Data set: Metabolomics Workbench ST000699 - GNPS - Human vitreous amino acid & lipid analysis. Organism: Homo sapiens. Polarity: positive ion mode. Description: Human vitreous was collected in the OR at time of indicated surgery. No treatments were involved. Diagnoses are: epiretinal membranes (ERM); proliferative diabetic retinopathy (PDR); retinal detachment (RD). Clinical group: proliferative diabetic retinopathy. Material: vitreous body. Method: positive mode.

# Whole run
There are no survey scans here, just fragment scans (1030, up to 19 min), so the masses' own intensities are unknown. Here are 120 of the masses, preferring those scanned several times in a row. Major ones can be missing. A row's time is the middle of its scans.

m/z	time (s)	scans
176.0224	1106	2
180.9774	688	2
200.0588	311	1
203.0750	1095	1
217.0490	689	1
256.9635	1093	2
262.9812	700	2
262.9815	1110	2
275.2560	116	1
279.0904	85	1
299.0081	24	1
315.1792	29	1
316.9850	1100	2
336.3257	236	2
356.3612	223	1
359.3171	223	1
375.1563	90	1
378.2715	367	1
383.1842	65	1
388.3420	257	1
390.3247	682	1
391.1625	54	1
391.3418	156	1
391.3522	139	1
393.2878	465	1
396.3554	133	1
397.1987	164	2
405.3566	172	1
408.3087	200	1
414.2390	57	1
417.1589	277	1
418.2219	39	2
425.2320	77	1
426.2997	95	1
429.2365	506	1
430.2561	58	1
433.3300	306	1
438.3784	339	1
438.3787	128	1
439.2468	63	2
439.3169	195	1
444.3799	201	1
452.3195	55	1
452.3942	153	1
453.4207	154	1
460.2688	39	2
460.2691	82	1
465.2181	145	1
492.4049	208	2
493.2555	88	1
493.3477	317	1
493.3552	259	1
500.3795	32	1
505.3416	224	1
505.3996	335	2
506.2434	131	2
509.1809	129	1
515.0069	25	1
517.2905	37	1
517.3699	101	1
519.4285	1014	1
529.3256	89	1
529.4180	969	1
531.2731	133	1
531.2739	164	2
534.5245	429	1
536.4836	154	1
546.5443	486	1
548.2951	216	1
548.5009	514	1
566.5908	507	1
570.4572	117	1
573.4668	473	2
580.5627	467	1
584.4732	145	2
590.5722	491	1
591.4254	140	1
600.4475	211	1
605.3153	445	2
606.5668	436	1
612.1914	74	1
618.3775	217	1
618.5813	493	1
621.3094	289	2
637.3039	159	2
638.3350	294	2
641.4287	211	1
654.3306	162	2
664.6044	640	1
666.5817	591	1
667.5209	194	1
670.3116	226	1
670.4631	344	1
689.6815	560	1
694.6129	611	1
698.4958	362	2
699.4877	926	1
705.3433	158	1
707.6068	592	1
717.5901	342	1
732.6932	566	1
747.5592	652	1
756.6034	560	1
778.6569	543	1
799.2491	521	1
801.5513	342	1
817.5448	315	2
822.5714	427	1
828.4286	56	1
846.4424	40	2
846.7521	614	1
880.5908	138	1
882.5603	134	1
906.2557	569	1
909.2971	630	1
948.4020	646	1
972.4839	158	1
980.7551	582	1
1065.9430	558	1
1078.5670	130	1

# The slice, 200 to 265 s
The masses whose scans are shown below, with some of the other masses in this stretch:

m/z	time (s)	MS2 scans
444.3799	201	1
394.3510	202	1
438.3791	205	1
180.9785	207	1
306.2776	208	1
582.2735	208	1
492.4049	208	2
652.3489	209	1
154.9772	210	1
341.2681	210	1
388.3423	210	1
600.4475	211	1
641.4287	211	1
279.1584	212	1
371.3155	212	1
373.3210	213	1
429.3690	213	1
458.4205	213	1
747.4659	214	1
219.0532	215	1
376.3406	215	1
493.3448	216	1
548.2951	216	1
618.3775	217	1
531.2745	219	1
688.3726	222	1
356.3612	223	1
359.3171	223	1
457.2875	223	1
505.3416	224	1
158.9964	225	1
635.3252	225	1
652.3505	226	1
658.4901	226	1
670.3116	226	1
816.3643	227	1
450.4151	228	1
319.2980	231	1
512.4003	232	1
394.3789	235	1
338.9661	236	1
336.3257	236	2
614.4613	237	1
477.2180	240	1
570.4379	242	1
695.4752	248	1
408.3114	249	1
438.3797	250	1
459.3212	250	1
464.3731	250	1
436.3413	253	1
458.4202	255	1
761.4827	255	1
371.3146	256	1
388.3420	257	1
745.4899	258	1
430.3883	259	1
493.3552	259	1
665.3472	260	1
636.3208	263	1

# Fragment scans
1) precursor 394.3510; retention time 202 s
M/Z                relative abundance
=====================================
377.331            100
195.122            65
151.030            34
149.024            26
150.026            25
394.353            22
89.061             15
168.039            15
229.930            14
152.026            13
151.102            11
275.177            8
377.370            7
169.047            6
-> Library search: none. No formula scored well. By mass alone: 168.039 C6H6N3O3+, 89.061 C4H9O2+.

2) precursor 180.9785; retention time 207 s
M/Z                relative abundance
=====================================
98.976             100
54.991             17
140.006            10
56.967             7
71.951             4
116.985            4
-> Reads as inorganic or metal-containing ion. (p = 0.80)

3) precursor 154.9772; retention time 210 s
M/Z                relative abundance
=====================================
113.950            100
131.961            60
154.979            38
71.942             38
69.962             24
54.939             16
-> Reads as inorganic or metal-containing ion. (p = 0.80)

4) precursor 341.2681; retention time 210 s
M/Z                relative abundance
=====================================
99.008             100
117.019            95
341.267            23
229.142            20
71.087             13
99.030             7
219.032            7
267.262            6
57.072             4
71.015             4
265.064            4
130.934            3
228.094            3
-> [M+H]+ of C20H36O4, probably Bis(2-ethylhexyl), CCCCC(CC)COC(=O)C=CC(=O)OCC(CC)CCCC. (p = 0.79). Class: Fatty Acyls.
Possible structures for C20H36O4 [M+H]+ (probability): Bis(2-ethylhexyl), CCCCC(CC)COC(=O)C=CC(=O)OCC(CC)CCCC (0.79); not listed (0.21)
Annotated peaks: 71.087 C5H11+; 99.008 C4H3O3+; 117.019 C4H5O4+; 229.142 C12H21O4+ (*OC(=O)C=CC(=O)OCC(CC)CCCC); 341.267 C20H37O4+ (precursor)

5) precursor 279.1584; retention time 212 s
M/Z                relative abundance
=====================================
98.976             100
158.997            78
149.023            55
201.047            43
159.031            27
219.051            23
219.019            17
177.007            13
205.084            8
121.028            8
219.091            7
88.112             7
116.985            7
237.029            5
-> Reads as calcium adduct ion (CaC10H27N2O4+). (p = 0.73)

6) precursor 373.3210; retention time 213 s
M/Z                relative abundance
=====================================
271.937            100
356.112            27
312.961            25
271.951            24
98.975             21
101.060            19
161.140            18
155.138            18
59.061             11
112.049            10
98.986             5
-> Best ion formula, uncertain: C22H43O4+. The selected precursor is its M+2 isotope peak.

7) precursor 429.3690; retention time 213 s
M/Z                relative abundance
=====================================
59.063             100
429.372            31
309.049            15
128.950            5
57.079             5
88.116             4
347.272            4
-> The ion is C24H49N2O4+. Another ion of the same compound would help confirm this.

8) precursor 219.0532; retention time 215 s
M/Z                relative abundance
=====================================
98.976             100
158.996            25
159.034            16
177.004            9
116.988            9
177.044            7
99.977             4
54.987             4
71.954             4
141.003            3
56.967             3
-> Reads as metal adduct ion. (p = 0.60)

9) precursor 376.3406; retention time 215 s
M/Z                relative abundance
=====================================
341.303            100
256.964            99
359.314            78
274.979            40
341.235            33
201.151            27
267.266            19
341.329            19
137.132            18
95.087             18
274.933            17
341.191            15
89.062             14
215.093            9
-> A weak lead: MG 18:0, C21H42O4, [M+NH4]+.

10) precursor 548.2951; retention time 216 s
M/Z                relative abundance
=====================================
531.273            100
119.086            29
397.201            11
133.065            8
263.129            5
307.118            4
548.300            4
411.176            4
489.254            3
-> C33H42NO6+; most likely C33H38O6 as [M+NH4]+. No structure assigned. (p = 0.90).
Annotated peaks: 119.086 C9H11+; 133.065 C9H9O+; 263.129 C15H19O4+; 307.118 C16H19O6+; 397.201 C24H29O5+; 531.273 C33H39O6+ (loss of NH3); 548.300 C33H42NO6+ (precursor)

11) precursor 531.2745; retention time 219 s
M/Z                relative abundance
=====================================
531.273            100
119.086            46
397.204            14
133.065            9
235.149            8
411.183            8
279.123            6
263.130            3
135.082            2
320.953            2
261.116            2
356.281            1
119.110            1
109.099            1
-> Best ion formula, uncertain: C33H39O6+. Another ion of the same compound would help confirm this. (p = 0.85).
Annotated peaks: 119.086 C9H11+; 133.065 C9H9O+; 135.082 C9H11O+; 235.149 C18H19+; 263.130 C15H19O4+; 279.123 C15H19O5+; 397.204 C24H29O5+; 411.183 C24H27O6+; 531.273 C33H39O6+ (precursor)

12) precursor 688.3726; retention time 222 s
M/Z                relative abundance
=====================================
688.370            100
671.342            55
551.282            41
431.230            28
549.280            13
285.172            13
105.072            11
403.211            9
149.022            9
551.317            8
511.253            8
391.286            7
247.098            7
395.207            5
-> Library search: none. Ranked ion formulas (unconfirmed): C41H49F3N3O3+ 0.10.

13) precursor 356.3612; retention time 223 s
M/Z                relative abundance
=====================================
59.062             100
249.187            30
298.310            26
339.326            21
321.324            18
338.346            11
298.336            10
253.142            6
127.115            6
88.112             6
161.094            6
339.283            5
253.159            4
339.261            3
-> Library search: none. No formula scored well. Mass differences fit H2O + NH3 to 321.324. By mass alone: 88.112 C5H14N+.

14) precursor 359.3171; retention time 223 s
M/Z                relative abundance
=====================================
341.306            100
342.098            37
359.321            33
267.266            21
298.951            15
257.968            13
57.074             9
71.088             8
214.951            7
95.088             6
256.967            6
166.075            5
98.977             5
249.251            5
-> The ion is C21H43O4+. A better scan would help confirm this. (p = 0.92).
Annotated peaks: 341.306 C21H41O3+ (loss of H2O)

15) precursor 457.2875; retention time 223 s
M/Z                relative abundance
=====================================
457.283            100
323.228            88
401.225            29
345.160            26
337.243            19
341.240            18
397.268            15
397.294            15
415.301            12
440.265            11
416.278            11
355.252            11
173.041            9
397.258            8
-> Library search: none. No formula scored well. Mass differences fit C4H8 to 401.225, C2H4O2 to 397.268.

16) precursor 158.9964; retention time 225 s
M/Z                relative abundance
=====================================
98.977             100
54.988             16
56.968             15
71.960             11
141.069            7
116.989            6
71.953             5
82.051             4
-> Reads as inorganic or metal-containing ion. (p = 0.80)

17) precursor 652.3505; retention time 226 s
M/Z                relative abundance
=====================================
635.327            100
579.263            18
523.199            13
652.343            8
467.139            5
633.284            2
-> Best ion formula, uncertain: C34H56NO7P2+. (p = 0.57).
Annotated peaks: 467.139 C22H29O7P2+; 523.199 C26H37O7P2+; 579.263 C30H45O7P2+ (loss of C4H11N); 635.327 C34H53O7P2+ (loss of NH3)

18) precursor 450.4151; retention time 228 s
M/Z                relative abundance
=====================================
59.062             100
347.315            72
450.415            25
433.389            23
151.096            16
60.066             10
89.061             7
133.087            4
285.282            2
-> Best ion formula, uncertain: C25H56NO5+. (p = 0.61).
Annotated peaks: 151.096 C6H15O4+; 347.315 C20H43O4+; 433.389 C25H53O5+ (loss of NH3); 450.415 C25H56NO5+ (precursor)

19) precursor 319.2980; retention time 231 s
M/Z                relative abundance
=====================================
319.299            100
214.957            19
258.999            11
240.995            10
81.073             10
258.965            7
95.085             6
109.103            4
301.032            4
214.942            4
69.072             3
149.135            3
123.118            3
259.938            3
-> Best ion formula, uncertain: C22H39O+. A better scan would help confirm this.

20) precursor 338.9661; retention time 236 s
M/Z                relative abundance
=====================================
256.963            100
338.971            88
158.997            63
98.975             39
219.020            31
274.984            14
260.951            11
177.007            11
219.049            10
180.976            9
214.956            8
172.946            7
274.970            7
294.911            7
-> Reads as inorganic or metal-containing ion. (p = 0.80)

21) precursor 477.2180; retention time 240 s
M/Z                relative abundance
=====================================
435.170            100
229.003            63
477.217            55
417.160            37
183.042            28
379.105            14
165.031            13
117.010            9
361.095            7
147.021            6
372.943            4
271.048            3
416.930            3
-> Best ion formula, uncertain: C22H39O7P2+. (p = 0.74). Class: Benzene and substituted derivatives.
Annotated peaks: 147.021 C5H8O3P+; 165.031 C5H10O4P+; 229.003 C5H11O6P2+; 361.095 C15H23O6P2+; 379.105 C15H25O7P2+ (loss of C7H14); 417.160 C19H31O6P2+ (loss of C3H8O); 435.170 C19H33O7P2+ (loss of C3H6); 477.217 C22H39O7P2+ (precursor)

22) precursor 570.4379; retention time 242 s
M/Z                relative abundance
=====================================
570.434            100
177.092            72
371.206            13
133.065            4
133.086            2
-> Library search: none. Ranked ion formulas (unconfirmed): C32H60NO7+ 0.42.

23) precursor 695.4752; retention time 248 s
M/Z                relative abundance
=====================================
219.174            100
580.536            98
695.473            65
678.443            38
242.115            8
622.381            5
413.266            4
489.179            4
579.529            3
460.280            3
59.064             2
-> Best ion formula, uncertain: C40H63N4O6+. (p = 0.67).
Annotated peaks: 219.174 C15H23O+; 678.443 C40H60N3O6+ (loss of NH3); 695.473 C40H63N4O6+ (precursor)

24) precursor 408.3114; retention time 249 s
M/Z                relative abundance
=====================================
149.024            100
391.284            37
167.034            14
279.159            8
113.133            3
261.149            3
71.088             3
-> C24H42NO4+; most likely C24H38O4 as [M+NH4]+. No structure assigned. (p = 0.87).
Annotated peaks: 149.024 C8H5O3+; 167.034 C8H7O4+; 279.159 C16H23O4+; 391.284 C24H39O4+ (loss of NH3)

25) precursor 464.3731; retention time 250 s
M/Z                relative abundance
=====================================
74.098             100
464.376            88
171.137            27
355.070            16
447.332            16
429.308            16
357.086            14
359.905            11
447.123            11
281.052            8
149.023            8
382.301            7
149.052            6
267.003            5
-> Best ion formula, uncertain: C28H50NO4+.

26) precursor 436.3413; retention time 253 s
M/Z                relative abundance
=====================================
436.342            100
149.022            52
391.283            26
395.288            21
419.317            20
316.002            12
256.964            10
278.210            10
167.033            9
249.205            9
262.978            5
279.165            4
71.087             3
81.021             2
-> Best ion formula, uncertain: C26H46NO4+. (p = 0.75). Class: Benzene and substituted derivatives.
Possible structures for C26H42O4 [M+NH4]+ (probability): Dinonyl phthalate, CCCCCCCCCOC(=O)c1ccccc1C(=O)OCCCCCCCCC (0.11); Octyl decyl phthalate, CCCCCCCCCCOC(=O)c1ccccc1C(=O)OCCCCCCCC (0.05); bis(2-ethylheptyl) benzene-1,2-dicarboxylate, CCCCCC(CC)COC(=O)c1ccccc1C(=O)OCC(CC)CCCCC (0.04); 2-octadecoxycarbonylbenzoic acid, CCCCCCCCCCCCCCCCCCOC(=O)c1ccccc1C(=O)O (0.04); 2-(2-methylheptadecan-4-yloxycarbonyl)benzoic acid, CCCCCCCCCCCCCC(CC(C)C)OC(=O)c1ccccc1C(=O)O (0.03); not listed (0.73)
Annotated peaks: 149.022 C8H5O3+; 167.033 C8H7O4+; 249.205 C13H29O4+; 278.210 C17H28NO2+; 391.283 C24H39O4+ (loss of C2H7N); 419.317 C26H43O4+ (loss of NH3); 436.342 C26H46NO4+ (precursor)

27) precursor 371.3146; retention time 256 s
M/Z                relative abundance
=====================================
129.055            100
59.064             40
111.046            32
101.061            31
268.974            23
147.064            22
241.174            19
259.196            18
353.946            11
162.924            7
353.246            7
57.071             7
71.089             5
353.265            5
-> The ion is C22H43O4+. A better scan would help confirm this.

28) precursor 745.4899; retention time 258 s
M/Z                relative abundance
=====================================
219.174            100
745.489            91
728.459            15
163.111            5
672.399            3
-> Tentatively CC(C)(C)c1cc(Cn2c(=O)n(Cc3cc(C(C)(C)C)c(O)c(C(C)(C)C)c3)c(=O)n(Cc3cc(C(C)(C)C)c(O)c(C(C)(C)C)c3)c2=O)ccc1O (C44H61N3O6, [M+NH4]+). (p = 0.67).
Possible structures for C44H61N3O6 [M+NH4]+ (probability): CC(C)(C)c1cc(Cn2c(=O)n(Cc3cc(C(C)(C)C)c(O)c(C(C)(C)C)c3)c(=O)n(Cc3cc(C(C)(C)C)c(O)c(C(C)(C)C)c3)c2=O)ccc1O (0.67); not listed (0.33)
Annotated peaks: 163.111 C11H15O+; 219.174 C15H23O+; 728.459 C44H62N3O6+ (loss of NH3); 745.489 C44H65N4O6+ (precursor)

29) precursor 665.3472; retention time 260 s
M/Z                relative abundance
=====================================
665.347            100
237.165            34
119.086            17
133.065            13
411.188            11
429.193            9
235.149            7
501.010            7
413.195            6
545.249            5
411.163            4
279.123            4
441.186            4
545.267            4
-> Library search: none. No formula scored well. By mass alone: 119.086 C9H11+.

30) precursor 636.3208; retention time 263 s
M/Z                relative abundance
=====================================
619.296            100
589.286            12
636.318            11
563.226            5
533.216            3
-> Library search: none. No formula scored well. Mass differences fit NH3 to 619.296.

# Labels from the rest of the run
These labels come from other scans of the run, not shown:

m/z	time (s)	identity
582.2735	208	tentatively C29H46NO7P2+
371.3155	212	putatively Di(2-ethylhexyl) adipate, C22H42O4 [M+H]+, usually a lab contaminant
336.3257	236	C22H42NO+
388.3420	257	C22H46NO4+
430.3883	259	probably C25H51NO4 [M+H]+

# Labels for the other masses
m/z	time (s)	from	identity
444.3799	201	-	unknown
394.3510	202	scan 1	unknown
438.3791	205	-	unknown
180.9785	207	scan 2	probably an inorganic or metal-containing ion
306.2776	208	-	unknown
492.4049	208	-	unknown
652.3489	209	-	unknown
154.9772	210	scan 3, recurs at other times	probably an inorganic or metal-containing ion (perhaps background, or a peak's tail)
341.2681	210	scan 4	likely Bis(2-ethylhexyl), C20H36O4 [M+H]+, usually a lab contaminant
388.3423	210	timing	probably [M+NH4]+ of the molecule that gives 371.3155 (putatively Di(2-ethylhexyl) adipate), usually a lab contaminant
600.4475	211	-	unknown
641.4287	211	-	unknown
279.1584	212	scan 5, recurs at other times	probably a calcium adduct ion (perhaps background, or a peak's tail)
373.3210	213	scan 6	perhaps an isotope peak of C22H43O4+
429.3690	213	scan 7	probably C24H49N2O4+
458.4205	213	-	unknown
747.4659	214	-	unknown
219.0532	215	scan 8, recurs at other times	probably a metal adduct ion (perhaps background, or a peak's tail)
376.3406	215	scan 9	tentatively MG 18:0, C21H42O4 [M+NH4]+
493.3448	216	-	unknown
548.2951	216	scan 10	probably C33H38O6 [M+NH4]+
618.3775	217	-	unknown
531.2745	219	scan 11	tentatively C33H39O6+
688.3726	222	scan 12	unknown
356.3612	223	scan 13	unknown
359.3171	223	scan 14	probably C21H43O4+
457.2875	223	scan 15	unknown
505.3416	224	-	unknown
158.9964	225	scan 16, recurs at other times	probably an inorganic or metal-containing ion (perhaps background, or a peak's tail)
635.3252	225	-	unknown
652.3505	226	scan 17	tentatively C34H56NO7P2+
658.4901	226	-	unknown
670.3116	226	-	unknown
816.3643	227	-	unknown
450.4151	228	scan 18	tentatively C25H56NO5+
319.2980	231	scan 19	tentatively C22H39O+
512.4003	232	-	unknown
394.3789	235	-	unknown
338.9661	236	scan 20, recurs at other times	probably an inorganic or metal-containing ion (perhaps background, or a peak's tail)
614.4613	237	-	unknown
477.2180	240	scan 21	tentatively C22H39O7P2+
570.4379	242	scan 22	unknown
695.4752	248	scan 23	tentatively C40H63N4O6+
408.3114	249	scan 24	probably C24H38O4 [M+NH4]+
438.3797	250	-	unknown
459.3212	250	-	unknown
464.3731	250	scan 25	tentatively C28H50NO4+
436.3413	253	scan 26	tentatively C26H46NO4+
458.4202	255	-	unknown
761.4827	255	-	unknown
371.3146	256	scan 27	probably C22H43O4+
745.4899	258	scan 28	tentatively CC(C)(C)c1cc(Cn2c(=O)n(Cc3cc(C(C)(C)C)c(O)c(C(C)(C)C)c3)c(=O)n(Cc3cc(C(C)(C)C)c(O)c(C(C)(C)C)c3)c2=O)ccc1O, C44H61N3O6 [M+NH4]+, usually a lab contaminant
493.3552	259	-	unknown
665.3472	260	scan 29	unknown
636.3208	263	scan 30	unknown

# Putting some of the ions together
- At 212 s, 2 masses probably come from one molecule, putatively Di(2-ethylhexyl) adipate (C22H42O4), usually a lab contaminant: 371.3155 [M+H]+ and 388.3423 [M+NH4]+.